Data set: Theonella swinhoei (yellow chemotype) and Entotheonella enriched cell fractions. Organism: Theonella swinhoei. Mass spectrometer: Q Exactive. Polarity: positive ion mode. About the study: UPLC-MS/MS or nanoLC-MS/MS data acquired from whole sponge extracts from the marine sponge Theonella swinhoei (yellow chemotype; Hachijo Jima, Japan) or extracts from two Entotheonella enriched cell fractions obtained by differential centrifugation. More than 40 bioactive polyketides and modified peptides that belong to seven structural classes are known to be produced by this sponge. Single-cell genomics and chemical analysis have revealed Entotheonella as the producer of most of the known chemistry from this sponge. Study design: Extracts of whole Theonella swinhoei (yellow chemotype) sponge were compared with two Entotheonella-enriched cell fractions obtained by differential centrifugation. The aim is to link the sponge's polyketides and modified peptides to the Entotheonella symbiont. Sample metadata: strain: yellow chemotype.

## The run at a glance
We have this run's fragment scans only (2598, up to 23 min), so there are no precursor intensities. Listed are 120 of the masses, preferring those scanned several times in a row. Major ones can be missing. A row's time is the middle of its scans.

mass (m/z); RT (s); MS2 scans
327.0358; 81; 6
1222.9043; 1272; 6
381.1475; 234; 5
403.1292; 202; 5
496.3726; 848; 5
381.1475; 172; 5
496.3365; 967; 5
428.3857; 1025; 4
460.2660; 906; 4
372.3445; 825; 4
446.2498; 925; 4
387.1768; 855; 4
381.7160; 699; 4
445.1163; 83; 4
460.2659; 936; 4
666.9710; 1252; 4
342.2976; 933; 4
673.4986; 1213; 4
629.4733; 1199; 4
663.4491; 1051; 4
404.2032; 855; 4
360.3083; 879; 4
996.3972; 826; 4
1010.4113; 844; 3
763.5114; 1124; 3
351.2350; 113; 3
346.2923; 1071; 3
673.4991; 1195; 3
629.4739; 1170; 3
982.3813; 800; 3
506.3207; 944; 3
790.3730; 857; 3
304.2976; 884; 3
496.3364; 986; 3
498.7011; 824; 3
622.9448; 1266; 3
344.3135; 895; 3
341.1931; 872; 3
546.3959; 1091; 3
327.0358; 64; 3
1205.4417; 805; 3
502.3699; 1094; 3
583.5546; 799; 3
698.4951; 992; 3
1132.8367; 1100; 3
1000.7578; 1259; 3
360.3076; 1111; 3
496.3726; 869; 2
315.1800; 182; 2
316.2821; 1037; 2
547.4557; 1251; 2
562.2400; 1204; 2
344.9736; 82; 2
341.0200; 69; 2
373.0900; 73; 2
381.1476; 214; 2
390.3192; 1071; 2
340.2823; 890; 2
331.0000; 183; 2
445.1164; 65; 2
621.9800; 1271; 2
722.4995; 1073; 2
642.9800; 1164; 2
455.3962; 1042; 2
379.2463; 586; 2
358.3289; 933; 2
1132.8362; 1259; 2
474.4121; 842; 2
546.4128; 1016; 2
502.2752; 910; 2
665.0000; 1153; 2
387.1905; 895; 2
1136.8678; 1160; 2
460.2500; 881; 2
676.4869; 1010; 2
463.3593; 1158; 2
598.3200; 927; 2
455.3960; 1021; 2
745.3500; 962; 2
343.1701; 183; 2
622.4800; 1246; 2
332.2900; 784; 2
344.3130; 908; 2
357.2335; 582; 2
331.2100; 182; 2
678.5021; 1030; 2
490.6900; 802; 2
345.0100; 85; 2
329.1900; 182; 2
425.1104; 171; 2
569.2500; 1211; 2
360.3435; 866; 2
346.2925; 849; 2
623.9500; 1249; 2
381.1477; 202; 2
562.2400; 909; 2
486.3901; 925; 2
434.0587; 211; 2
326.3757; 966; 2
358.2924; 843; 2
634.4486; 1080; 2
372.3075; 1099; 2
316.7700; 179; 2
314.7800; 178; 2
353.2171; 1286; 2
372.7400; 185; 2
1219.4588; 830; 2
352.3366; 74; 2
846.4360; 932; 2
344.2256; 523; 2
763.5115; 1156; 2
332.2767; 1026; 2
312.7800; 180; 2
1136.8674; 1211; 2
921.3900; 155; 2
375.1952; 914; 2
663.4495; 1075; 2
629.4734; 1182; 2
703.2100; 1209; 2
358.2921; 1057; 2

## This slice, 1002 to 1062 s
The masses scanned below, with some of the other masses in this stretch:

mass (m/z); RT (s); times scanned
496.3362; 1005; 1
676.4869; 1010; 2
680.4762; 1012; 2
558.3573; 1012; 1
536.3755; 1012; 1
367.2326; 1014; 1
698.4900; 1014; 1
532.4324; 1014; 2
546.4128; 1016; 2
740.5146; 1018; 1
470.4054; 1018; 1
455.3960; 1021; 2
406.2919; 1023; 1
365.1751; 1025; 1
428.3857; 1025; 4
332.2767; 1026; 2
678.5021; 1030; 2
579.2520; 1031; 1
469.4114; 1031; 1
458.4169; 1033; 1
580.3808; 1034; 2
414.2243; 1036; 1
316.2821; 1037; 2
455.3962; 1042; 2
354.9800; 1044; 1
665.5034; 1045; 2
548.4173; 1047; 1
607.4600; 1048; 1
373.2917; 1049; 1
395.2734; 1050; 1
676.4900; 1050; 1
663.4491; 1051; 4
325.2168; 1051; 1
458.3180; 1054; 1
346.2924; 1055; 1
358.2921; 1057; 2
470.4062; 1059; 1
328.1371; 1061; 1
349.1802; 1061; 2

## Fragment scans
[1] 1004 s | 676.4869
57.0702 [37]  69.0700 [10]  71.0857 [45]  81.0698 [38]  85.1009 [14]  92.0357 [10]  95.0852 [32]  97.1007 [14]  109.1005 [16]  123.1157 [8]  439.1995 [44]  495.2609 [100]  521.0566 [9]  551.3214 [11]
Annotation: Tentative composition C36H71NO8P+. This spectrum alone may not be enough to confirm it. (p = 0.68).
Chance of each structure for C36H67O8P [M+NH4]+:
- 0.37 CCCCCCC=CCCCCCCCC(=O)OCC(COP(=O)(O)OC)OC(=O)CCCCCCCC=CCCCCCC
- 0.04 CCCCC=CCCCCCCCC(=O)OCC(COP(=O)(O)OC)OC(=O)CCCCCCCC=CCCCCCCCC
- 0.03 CCCCCC=CCCCCCCCC(=O)OCC(COP(=O)(O)OC)OC(=O)CCCCCCCC=CCCCCCCC
- 0.56 something else
Assigned peaks:
- 123.1157: C9H15+
- 109.1005: C8H13+
- 97.1007: C7H13+
- 95.0852: C7H11+
- 85.1009: C6H13+
- 81.0698: C6H9+
- 71.0857: C5H11+
- 69.0700: C5H9+
- 57.0702: C4H9+

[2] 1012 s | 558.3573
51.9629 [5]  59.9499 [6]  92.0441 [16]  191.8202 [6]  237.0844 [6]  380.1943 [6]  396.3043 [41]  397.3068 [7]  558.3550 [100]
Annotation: Tentative composition C27H53NNaO9+.

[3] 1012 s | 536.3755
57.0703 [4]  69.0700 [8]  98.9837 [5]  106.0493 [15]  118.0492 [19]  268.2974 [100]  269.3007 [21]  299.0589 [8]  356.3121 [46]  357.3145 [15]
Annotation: Tentatively the lipid HexCer 21:0;O3 (C27H53NO9, [M+H]+). (p = 0.56).
Assigned peaks:
- 268.2974: C18H38N+
- 118.0492: C4H8NO3+
- 106.0493: C3H8NO3+
- 69.0700: C5H9+
- 57.0703: C4H9+

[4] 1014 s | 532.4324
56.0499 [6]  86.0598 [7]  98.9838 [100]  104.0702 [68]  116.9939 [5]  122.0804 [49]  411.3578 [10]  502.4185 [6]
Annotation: Small ions: 122.0804 C4H12NO3+, 104.0702 C4H10NO2+, 86.0598 C4H8NO+, 56.0499 C3H6N+.

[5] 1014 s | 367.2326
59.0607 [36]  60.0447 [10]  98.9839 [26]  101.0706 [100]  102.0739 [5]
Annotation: Small ions: 101.0706 C4H9N2O+, 60.0447 C2H6NO+, 59.0607 C2H7N2+.

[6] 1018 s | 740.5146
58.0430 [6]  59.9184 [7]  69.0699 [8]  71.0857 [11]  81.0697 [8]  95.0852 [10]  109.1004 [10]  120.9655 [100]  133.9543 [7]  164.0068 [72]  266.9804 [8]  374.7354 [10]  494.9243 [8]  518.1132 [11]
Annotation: Ion formula C39H76NNaO8P+; adduct and structure open. Much of the strong signal is not assigned to this ion.

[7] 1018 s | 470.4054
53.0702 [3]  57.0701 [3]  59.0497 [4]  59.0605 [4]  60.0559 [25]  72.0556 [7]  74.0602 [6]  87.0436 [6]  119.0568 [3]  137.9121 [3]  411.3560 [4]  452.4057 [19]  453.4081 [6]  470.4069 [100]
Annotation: Small ions: 87.0436 C4H7O2+, 74.0602 C3H8NO+, 59.0605 C2H7N2+, 57.0701 C4H9+.

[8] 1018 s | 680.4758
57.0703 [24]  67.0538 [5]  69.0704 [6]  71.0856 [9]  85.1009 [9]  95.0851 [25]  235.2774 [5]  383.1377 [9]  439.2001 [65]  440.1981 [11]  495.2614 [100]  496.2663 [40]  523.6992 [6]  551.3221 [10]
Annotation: Tentative composition C42H67NO4P+. This spectrum alone may not be enough to confirm it. (p = 0.65).
Chance of each structure for C42H63O4P [M+NH4]+:
- 0.43 Tris(2,4-di-tert-butylphenyl)phosphate, CC(C)(C)c1ccc(OP(=O)(Oc2ccc(C(C)(C)C)cc2C(C)(C)C)Oc2ccc(C(C)(C)C)cc2C(C)(C)C)c(C(C)(C)C)c1
- 0.57 something else
Assigned peaks:
- 495.2614: C30H40O4P+
- 440.1981: C25H31NO4P+
- 439.2001: C26H32O4P+
- 383.1377: C22H24O4P+
- 95.0851: C7H11+
- 85.1009: C6H13+
- 71.0856: C5H11+
- 69.0704: C5H9+
- 67.0538: C5H7+
- 57.0703: C4H9+

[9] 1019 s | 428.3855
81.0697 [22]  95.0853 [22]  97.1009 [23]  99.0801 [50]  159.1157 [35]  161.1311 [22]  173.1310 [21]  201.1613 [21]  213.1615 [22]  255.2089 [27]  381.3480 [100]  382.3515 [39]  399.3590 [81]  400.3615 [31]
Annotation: Candidate ion formulas, none certain: C29H50NO+ 0.83. Top candidate: [M+H]+ of C29H49NO. Under C29H50NO+: assigned product ions: 399.3590 C28H47O+, 381.3480 C28H45+, 255.2089 C19H27+, 173.1310 C13H17+, 161.1311 C12H17+, 159.1157 C12H15+, 99.0801 C6H11O+, 97.1009 C7H13+, 95.0853 C7H11+, 81.0697 C6H9+.

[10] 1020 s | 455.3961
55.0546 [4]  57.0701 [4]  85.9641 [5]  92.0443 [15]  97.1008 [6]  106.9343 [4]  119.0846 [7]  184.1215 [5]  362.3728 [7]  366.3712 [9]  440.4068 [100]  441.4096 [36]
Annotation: Ion formula C30H51N2O+; adduct and structure open. This scan alone may not settle the call. Much of the strong signal is not assigned to this ion.

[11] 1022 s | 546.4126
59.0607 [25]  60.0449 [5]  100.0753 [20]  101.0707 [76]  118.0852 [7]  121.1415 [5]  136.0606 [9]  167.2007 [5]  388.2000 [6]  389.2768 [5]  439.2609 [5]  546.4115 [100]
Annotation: Small ions: 118.0852 C5H12NO2+, 101.0707 C4H9N2O+, 100.0753 C5H10NO+, 59.0607 C2H7N2+.

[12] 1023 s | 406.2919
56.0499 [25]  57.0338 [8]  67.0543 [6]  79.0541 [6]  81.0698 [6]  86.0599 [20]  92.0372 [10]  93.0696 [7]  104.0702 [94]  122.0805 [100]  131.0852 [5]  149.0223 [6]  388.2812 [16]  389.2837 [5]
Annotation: Ion formula C24H40NO4+; adduct and structure open. (p = 0.98).
Assigned peaks:
- 388.2812: C24H38NO3+
- 149.0223: C8H5O3+
- 131.0852: C10H11+
- 122.0805: C4H12NO3+
- 104.0702: C4H10NO2+
- 93.0696: C7H9+
- 86.0599: C4H8NO+
- 81.0698: C6H9+
- 79.0541: C6H7+
- 67.0543: C5H7+
- 57.0338: C3H5O+
- 56.0499: C3H6N+

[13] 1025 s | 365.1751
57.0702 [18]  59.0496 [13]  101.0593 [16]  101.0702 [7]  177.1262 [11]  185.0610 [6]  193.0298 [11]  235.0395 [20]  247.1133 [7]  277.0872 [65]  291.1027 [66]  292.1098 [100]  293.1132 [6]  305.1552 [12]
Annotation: Losses from the precursor: C2H4O2 to 305.1552. Small ions: 101.0702 C4H9N2O+, 101.0593 C5H9O2+, 59.0496 C3H7O+, 57.0702 C4H9+.

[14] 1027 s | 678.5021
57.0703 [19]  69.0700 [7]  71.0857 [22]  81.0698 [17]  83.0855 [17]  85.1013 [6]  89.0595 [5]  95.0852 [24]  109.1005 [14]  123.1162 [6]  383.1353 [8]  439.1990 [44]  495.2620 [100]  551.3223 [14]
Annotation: Tentative composition C36H73NO8P+. Much of the strong signal is not assigned to this ion.

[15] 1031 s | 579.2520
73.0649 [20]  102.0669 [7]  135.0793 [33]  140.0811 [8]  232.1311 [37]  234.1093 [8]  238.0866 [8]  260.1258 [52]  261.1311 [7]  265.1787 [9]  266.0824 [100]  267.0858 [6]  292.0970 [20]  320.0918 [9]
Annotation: Small ions: 140.0811 C6H10N3O+, 73.0649 C4H9O+.

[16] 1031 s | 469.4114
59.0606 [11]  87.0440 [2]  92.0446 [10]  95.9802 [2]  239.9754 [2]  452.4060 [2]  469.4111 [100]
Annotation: Small ions: 87.0440 C4H7O2+, 59.0606 C2H7N2+.

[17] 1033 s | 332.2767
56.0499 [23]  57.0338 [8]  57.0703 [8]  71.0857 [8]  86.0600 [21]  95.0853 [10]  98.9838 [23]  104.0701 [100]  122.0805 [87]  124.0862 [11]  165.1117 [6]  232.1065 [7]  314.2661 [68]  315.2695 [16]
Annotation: Likely formula C18H37NO4 ([M+H]+, ion C18H38NO4+). (p = 0.99). Likely class: Fatty Acyls.
Chance of each structure for C18H37NO4 [M+H]+:
- 0.06 CCCCCCCCCCCCCC(=O)OCC(N)(CO)CO (in silico)
- 0.06 CCCCCCCCCCCCCC(=O)NC(CO)(CO)CO
- 0.88 something else
Assigned peaks:
- 314.2661: C18H36NO3+
- 165.1117: C7H17O4+
- 122.0805: C4H12NO3+
- 104.0701: C4H10NO2+
- 95.0853: C7H11+
- 86.0600: C4H8NO+
- 71.0857: C5H11+
- 57.0703: C4H9+
- 57.0338: C3H5O+
- 56.0499: C3H6N+

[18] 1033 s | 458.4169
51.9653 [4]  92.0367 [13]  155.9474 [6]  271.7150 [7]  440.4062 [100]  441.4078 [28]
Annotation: Ion formula C27H56NO4+; adduct and structure open. (p = 0.96).
Assigned peaks:
- 440.4062: C27H54NO3+

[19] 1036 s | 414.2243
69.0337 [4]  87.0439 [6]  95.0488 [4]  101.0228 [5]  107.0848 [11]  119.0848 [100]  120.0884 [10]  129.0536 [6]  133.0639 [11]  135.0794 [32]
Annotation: Likely formula C24H28O5 ([M+NH4]+, ion C24H32NO5+). (p = 0.92).
Assigned peaks:
- 135.0794: C9H11O+
- 133.0639: C9H9O+
- 129.0536: C6H9O3+
- 119.0848: C9H11+
- 107.0848: C8H11+
- 101.0228: C4H5O3+
- 95.0488: C6H7O+
- 87.0439: C4H7O2+
- 69.0337: C4H5O+

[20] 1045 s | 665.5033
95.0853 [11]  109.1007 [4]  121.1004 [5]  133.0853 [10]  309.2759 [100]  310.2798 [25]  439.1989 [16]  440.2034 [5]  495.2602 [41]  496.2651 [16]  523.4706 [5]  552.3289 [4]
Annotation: Small ions: 133.0853 C6H13O3+, 95.0853 C7H11+.

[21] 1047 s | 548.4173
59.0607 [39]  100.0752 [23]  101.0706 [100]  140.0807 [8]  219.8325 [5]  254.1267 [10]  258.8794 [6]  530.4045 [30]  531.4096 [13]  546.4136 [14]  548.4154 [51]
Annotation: Candidate ion formulas, none certain: C35H54N3O2+ 0.50. Top candidate: [M+H]+ of C35H53N3O2. Under C35H54N3O2+: fragments: 254.1267 C15H16N3O+, 140.0807 C6H10N3O+, 101.0706 C4H9N2O+, 100.0752 C5H10NO+, 59.0607 C2H7N2+.

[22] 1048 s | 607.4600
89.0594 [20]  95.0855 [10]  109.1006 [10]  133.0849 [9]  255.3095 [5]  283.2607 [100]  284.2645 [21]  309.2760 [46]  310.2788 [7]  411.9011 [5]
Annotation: Small ions: 109.1006 C8H13+, 95.0855 C7H11+, 89.0594 C4H9O2+.

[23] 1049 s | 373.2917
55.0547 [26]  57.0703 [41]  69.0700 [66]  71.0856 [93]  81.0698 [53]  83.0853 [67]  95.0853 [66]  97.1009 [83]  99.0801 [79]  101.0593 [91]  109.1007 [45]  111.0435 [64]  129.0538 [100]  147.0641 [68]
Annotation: Likely formula C21H40O5 ([M+H]+, ion C21H41O5+). (p = 0.75).
Assigned peaks:
- 147.0641: C6H11O4+
- 129.0538: C6H9O3+
- 111.0435: C6H7O2+
- 109.1007: C8H13+
- 101.0593: C5H9O2+
- 99.0801: C6H11O+
- 97.1009: C7H13+
- 95.0853: C7H11+
- 83.0853: C6H11+
- 81.0698: C6H9+
- 71.0856: C5H11+
- 69.0700: C5H9+
- 57.0703: C4H9+
- 55.0547: C4H7+

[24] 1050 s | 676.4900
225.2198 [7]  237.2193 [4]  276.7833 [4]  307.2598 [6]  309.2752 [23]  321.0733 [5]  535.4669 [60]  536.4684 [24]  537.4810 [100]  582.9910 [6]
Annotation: PE 31:1, C36H70NO8P, [M+H]+; phosphatidylethanolamine by its class-specific fragments.
Assigned peaks:
- 535.4669: C34H63O4+
- 237.2193: C16H29O+
- 225.2198: C15H29O+

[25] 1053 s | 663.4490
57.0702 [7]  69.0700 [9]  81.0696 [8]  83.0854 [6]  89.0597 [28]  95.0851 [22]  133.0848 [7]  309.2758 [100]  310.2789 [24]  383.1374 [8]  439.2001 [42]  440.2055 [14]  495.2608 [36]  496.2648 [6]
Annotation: Likely formula C42H63O4P ([M+H]+, ion C42H64O4P+).

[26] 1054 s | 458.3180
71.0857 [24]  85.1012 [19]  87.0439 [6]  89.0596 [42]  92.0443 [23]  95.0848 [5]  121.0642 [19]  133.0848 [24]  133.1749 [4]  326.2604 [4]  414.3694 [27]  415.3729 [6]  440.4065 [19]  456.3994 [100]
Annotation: Small ions: 121.0642 C8H9O+, 95.0848 C7H11+, 89.0596 C4H9O2+, 87.0439 C4H7O2+, 85.1012 C6H13+, 71.0857 C5H11+.

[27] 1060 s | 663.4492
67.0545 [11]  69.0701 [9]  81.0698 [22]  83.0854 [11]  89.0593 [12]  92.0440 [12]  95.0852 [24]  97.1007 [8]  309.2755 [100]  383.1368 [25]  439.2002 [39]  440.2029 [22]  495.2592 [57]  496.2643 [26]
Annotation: Likely formula C42H63O4P ([M+H]+, ion C42H64O4P+). Much of the strong signal is not assigned to this ion.

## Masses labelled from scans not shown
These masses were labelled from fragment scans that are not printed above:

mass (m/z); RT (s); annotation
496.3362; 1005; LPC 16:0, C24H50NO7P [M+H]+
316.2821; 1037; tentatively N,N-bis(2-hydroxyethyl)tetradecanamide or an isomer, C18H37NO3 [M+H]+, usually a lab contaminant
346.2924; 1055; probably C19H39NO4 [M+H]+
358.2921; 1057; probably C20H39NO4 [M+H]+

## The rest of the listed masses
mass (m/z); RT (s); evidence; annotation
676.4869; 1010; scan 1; tentatively C36H71NO8P+
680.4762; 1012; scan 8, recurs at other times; tentatively C42H67NO4P+ (perhaps background, or a peak's tail)
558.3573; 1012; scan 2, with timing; probably [M+Na]+ of the molecule that gives 536.3755 (tentatively HexCer 21:0;O3)
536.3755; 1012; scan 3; tentatively HexCer 21:0;O3, C27H53NO9 [M+H]+
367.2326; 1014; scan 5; not assigned
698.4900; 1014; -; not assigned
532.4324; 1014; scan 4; not assigned
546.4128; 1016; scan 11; not assigned
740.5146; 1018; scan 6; probably C39H76NNaO8P+ (the spectrum may be mixed)
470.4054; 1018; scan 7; not assigned
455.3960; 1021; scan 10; probably C30H51N2O+ (the spectrum may be mixed)
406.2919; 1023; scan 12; C24H40NO4+
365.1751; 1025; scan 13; not assigned
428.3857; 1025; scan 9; not assigned
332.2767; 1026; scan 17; probably C18H37NO4 [M+H]+
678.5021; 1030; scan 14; tentatively C36H73NO8P+ (the spectrum may be mixed)
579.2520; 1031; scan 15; not assigned
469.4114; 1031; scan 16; not assigned
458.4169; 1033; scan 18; C27H56NO4+
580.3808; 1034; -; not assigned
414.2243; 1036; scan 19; probably C24H28O5 [M+NH4]+
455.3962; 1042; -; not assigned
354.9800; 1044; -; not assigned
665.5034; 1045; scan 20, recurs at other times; not assigned (perhaps background, or a peak's tail)
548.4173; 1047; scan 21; not assigned
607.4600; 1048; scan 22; not assigned
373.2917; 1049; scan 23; probably C21H40O5 [M+H]+
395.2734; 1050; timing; probably [M+Na]+ of the molecule that gives 373.2917 (C21H40O5)
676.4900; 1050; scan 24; PE 31:1, C36H70NO8P [M+H]+
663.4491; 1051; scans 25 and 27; probably C42H63O4P [M+H]+
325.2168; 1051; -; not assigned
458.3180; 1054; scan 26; not assigned
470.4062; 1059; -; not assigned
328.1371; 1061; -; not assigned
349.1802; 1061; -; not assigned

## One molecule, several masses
- At 1012 s, 2 masses probably come from one molecule, tentatively HexCer 21:0;O3 (C27H53NO9): 536.3755 [M+H]+ and 558.3573 [M+Na]+.
- At 1049 s, 2 masses probably come from one molecule, C21H40O5: 373.2917 [M+H]+ and 395.2734 [M+Na]+.